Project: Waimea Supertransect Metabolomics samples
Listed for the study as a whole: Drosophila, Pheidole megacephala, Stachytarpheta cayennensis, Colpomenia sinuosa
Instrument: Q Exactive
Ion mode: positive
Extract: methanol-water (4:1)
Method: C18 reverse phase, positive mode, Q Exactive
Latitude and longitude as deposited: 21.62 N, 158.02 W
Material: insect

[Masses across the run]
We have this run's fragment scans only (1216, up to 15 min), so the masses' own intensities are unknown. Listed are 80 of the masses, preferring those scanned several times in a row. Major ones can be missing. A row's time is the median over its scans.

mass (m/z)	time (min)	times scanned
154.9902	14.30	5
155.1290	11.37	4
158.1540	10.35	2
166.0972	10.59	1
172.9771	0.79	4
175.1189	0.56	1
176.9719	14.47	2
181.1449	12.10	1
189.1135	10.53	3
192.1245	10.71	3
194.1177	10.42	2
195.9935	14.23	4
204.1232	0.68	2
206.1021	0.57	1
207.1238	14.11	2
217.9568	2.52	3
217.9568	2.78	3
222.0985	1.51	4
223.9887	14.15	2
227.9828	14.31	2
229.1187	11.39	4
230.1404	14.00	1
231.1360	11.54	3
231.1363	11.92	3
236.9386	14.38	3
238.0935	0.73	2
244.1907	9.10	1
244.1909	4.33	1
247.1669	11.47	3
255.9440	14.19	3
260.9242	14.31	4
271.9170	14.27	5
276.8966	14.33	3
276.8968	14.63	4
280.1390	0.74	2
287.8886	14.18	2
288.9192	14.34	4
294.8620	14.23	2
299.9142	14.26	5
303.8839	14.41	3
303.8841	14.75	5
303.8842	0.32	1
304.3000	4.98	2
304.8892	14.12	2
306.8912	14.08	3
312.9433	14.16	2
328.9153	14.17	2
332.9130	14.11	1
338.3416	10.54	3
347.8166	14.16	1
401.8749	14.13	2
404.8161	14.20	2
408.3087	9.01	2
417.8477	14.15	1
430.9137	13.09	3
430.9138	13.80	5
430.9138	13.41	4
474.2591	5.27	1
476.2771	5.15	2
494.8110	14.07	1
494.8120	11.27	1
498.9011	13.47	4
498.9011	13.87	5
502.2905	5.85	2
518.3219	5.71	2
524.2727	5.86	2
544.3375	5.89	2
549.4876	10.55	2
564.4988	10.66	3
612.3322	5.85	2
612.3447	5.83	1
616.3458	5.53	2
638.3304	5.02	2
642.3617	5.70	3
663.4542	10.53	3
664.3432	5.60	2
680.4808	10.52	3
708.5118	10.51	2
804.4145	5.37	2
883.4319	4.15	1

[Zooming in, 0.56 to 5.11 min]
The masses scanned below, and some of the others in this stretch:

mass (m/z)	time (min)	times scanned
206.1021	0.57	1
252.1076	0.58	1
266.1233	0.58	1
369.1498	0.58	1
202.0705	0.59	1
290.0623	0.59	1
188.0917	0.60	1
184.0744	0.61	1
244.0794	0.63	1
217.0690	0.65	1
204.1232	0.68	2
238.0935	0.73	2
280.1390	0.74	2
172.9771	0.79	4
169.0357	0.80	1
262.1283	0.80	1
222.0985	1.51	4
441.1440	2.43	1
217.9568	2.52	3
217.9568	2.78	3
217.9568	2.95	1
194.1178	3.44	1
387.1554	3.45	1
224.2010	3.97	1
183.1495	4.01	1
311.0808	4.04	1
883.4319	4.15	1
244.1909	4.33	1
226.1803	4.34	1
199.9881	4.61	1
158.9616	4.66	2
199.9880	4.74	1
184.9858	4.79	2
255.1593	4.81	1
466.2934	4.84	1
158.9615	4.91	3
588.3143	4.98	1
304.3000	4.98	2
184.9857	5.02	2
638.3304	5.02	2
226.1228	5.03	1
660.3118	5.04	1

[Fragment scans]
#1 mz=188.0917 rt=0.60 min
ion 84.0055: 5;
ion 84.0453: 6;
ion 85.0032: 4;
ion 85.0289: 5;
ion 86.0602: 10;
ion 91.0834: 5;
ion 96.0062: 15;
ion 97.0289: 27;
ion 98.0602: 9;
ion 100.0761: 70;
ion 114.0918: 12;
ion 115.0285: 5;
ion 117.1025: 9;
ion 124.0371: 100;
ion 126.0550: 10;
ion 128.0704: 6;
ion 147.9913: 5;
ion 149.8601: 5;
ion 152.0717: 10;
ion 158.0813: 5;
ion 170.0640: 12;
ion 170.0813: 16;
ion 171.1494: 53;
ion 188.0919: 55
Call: Composition C8H14NO4+; not identified further. May be an in-source fragment.

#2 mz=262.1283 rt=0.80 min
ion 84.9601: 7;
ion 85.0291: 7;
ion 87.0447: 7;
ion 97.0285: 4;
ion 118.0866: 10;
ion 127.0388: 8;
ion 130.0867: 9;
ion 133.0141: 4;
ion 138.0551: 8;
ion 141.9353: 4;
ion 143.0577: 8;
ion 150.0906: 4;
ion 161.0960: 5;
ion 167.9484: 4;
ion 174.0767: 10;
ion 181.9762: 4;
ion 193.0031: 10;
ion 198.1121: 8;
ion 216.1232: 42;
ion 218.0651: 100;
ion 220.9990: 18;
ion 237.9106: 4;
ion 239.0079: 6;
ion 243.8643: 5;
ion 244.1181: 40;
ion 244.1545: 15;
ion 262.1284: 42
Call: Composition C11H20NO6+; not identified further. This scan alone may not settle the call.

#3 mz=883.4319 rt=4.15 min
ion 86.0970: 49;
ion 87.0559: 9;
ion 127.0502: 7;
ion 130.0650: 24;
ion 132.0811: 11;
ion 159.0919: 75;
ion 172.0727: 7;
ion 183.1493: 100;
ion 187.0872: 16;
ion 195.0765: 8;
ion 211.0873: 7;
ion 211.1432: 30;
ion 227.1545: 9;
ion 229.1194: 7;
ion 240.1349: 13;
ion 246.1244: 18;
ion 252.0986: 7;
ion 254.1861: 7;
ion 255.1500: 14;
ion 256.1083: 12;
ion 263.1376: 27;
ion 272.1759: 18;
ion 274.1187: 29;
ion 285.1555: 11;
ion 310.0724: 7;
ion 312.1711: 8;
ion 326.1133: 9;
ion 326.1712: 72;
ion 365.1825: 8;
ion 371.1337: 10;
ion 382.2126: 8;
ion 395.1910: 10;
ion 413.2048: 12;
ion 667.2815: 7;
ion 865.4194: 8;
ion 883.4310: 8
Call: By mass alone: 172.0727 C6H10N3O3+, 159.0919 C10H11N2+, 132.0811 C9H10N+, 127.0502 C5H7N2O2+, 87.0559 C3H7N2O+, 86.0970 C5H12N+. Commonly read as 159.0919 (tryptophan immonium), 86.0970 (leucine or isoleucine immonium), though other structures fit.

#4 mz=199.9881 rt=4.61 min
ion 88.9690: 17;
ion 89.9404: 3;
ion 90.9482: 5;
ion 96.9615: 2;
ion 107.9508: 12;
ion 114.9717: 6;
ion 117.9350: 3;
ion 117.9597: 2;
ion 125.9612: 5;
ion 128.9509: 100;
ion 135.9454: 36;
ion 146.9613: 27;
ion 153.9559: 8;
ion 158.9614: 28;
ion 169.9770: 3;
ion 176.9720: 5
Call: Likely inorganic or metal-containing ion.

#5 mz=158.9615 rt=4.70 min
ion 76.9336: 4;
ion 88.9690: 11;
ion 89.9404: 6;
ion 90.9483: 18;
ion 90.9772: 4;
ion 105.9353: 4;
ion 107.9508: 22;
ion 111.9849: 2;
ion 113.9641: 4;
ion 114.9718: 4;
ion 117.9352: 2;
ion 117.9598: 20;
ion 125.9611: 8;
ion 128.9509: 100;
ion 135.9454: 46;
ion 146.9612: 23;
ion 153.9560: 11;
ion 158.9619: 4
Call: Likely salt cluster ion.

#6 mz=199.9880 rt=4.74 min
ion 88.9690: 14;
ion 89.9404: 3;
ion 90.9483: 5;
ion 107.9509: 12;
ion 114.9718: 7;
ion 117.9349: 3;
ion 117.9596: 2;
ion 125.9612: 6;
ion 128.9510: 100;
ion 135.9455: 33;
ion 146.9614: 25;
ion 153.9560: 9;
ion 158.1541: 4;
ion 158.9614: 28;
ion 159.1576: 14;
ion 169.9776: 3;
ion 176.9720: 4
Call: Likely inorganic or metal-containing ion.

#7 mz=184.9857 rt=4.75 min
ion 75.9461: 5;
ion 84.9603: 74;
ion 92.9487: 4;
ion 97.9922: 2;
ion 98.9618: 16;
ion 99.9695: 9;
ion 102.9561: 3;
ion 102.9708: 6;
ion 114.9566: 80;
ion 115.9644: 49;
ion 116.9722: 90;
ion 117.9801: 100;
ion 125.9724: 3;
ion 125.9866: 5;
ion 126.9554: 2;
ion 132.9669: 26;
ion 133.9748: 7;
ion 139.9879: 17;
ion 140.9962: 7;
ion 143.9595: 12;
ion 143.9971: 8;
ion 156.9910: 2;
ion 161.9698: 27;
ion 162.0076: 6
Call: Likely inorganic or metal-containing ion.

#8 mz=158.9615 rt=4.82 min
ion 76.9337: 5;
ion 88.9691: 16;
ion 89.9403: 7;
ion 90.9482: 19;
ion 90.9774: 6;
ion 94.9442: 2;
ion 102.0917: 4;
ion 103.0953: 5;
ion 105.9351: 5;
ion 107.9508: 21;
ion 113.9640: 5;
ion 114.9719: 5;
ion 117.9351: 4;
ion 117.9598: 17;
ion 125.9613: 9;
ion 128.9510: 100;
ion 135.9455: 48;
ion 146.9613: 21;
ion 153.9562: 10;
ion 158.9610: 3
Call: Likely salt cluster ion.

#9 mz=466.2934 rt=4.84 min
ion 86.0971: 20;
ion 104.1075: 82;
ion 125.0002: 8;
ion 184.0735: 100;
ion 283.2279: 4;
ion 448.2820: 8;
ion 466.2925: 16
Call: Fragments are those of a lysophosphatidylcholine. Mass fits LPC 14:1, C22H44NO7P, as [M+H]+. The chain is known only by its carbons and double bonds.
Peak formulas, by exact mass: 466.2925 precursor; 283.2279 C17H31O3+; 184.0735 C5H15NO4P+; 125.0002 C2H6O4P+; 104.1075 C5H14NO+; 86.0971 C5H12N+

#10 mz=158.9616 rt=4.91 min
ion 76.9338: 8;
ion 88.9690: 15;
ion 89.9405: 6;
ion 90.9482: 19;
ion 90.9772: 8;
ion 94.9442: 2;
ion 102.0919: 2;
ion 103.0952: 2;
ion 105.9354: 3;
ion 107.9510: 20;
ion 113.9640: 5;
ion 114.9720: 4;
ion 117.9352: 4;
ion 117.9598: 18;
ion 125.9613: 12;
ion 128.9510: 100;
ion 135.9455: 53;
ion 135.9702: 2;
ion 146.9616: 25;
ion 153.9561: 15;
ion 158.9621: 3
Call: Likely salt cluster ion.

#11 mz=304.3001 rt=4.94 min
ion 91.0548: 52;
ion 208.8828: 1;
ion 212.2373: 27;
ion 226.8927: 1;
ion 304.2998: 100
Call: Composition C21H38N+; not identified further. Class: Benzene and substituted derivatives.
Peak formulas, by exact mass: 304.2998 precursor; 212.2373 C14H30N+; 91.0548 C7H7+

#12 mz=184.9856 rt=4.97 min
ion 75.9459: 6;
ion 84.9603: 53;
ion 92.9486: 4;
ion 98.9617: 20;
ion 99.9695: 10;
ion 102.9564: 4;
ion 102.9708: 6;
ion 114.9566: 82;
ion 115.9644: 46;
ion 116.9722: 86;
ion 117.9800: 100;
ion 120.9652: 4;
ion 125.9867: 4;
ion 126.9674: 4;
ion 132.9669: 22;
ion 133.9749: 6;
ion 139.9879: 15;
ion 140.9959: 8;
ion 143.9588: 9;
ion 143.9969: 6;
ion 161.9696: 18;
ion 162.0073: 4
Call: Likely inorganic or metal-containing ion.

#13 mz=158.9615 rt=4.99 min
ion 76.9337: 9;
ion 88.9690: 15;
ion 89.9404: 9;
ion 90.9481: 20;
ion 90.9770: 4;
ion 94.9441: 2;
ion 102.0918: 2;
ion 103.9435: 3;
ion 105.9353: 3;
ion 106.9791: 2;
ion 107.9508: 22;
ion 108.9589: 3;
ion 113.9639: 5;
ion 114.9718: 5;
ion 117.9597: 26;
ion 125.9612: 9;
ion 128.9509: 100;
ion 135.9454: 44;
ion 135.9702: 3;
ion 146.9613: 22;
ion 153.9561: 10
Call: Likely salt cluster ion.

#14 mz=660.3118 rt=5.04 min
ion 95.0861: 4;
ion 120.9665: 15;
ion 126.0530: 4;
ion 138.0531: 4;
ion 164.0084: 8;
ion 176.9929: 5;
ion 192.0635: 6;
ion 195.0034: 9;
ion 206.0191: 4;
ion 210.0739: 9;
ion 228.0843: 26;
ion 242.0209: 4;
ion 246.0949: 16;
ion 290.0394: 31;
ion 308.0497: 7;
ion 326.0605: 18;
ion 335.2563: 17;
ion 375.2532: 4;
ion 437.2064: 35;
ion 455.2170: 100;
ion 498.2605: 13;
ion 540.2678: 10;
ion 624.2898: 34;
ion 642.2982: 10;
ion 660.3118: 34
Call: C29H52NNaO12P+; most likely C29H52NO12P as [M+Na]+. No structure assigned. Another ion of the same compound would help confirm this.
Peak formulas, by exact mass: 660.3118 precursor; 498.2605 C23H42NNaO7P+; 455.2170 C22H33NO9+•; 335.2563 C19H36NaO3+; 246.0949 C8H17NNaO6+; 228.0843 C8H15NNaO5+; 210.0739 C8H13NNaO4+; 206.0191 C4H10NNaO5P+; 195.0034 C3H9NaO6P+; 192.0635 C8H11NNaO3+; 176.9929 C3H7NaO5P+; 164.0084 C2H8NNaO4P+; 126.0530 C4H9NNaO2+; 95.0861 C7H11+

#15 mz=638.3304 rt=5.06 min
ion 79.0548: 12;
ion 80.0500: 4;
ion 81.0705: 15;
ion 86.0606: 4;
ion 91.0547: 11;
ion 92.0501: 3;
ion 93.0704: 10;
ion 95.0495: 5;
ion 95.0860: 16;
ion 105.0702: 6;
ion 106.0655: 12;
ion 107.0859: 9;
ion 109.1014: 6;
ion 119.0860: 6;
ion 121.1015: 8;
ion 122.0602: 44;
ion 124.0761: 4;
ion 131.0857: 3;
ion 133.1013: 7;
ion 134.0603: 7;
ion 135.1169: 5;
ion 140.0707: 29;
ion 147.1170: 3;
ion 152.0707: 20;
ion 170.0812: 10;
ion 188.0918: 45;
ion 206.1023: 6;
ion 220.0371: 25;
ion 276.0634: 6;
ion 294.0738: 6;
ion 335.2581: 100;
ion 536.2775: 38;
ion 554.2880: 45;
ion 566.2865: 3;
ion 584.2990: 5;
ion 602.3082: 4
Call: Elutes with scan 14, and together they fit one molecule, C29H52NO12P, as [M+Na]+ there and [M+H]+ here. That would make the ion C29H53NO12P+.
Peak formulas, by exact mass: 584.2990 C29H47NO9P+; 536.2775 C28H43NO7P+; 276.0634 C10H15NO6P+; 220.0371 C7H11NO5P+; 206.1023 C8H16NO5+; 188.0918 C8H14NO4+; 170.0812 C8H12NO3+; 152.0707 C8H10NO2+; 140.0707 C7H10NO2+; 135.1169 C10H15+; 134.0603 C8H8NO+; 133.1013 C10H13+; 122.0602 C7H8NO+; 121.1015 C9H13+; 119.0860 C9H11+; 109.1014 C8H13+; 107.0859 C8H11+; 106.0655 C7H8N+; 105.0702 C8H9+; 95.0860 C7H11+; 95.0495 C6H7O+; 93.0704 C7H9+; 91.0547 C7H7+; 81.0705 C6H9+; 79.0548 C6H7+

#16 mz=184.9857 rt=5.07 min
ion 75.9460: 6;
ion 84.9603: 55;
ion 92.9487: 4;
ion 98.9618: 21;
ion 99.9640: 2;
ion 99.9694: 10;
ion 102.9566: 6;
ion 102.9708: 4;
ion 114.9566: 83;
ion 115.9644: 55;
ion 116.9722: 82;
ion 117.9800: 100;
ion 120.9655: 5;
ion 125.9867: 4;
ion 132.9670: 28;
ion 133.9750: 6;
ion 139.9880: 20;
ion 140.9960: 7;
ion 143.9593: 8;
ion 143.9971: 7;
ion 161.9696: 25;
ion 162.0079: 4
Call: Likely inorganic or metal-containing ion.

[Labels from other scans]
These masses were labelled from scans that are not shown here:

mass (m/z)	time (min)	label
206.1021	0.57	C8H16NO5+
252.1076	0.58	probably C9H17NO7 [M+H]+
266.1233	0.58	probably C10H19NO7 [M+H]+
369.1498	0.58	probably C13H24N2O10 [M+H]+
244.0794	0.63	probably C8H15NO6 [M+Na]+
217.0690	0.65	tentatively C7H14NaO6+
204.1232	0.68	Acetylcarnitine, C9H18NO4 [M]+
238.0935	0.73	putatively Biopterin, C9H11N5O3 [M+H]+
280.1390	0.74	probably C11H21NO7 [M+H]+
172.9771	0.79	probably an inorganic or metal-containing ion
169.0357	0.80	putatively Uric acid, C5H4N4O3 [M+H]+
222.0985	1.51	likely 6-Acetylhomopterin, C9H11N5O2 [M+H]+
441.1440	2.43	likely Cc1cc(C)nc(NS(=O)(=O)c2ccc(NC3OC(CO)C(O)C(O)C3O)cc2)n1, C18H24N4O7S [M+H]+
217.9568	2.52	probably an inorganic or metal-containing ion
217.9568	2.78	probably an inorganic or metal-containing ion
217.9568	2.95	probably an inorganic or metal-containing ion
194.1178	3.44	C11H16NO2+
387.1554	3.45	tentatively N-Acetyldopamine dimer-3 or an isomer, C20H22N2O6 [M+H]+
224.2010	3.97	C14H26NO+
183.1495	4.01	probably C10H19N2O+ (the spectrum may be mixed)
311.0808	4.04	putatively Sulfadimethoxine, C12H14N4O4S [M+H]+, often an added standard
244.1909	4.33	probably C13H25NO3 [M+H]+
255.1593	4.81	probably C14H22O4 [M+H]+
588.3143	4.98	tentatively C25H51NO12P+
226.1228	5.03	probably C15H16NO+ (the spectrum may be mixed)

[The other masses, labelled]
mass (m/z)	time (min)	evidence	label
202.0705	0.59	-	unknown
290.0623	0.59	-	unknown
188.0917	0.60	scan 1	probably C8H14NO4+
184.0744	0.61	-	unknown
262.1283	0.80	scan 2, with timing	probably [M+H-H2O]+ of the molecule that gives 280.1390 (C11H21NO7)
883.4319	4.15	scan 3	unknown
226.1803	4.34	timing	probably [M+H-H2O]+ of the molecule that gives 244.1909 (C13H25NO3)
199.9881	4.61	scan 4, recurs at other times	probably an inorganic or metal-containing ion (perhaps background, or a peak's tail)
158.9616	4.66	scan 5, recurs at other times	probably a salt cluster ion (perhaps background, or a peak's tail)
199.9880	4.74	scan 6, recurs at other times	probably an inorganic or metal-containing ion (perhaps background, or a peak's tail)
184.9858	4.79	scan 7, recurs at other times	probably an inorganic or metal-containing ion (perhaps background, or a peak's tail)
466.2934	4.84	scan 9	LPC 14:1, C22H44NO7P [M+H]+
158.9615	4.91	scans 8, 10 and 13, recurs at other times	probably a salt cluster ion (perhaps background, or a peak's tail)
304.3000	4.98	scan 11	C21H38N+
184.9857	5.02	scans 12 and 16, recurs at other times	probably an inorganic or metal-containing ion (perhaps background, or a peak's tail)
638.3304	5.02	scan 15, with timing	probably [M+H]+ of the molecule that gives 660.3118 (C29H52NO12P)
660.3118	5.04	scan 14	probably C29H52NO12P [M+Na]+

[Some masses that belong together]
- At 0.74 min, 2 masses probably come from one molecule, C11H21NO7: 280.1390 [M+H]+ and 262.1283 [M+H-H2O]+.
- At 4.33 min, 2 masses probably come from one molecule, C13H25NO3: 244.1909 [M+H]+ and 226.1803 [M+H-H2O]+.
- At 5.04 min, 2 masses probably come from one molecule, C29H52NO12P: 660.3118 [M+Na]+ and 638.3304 [M+H]+.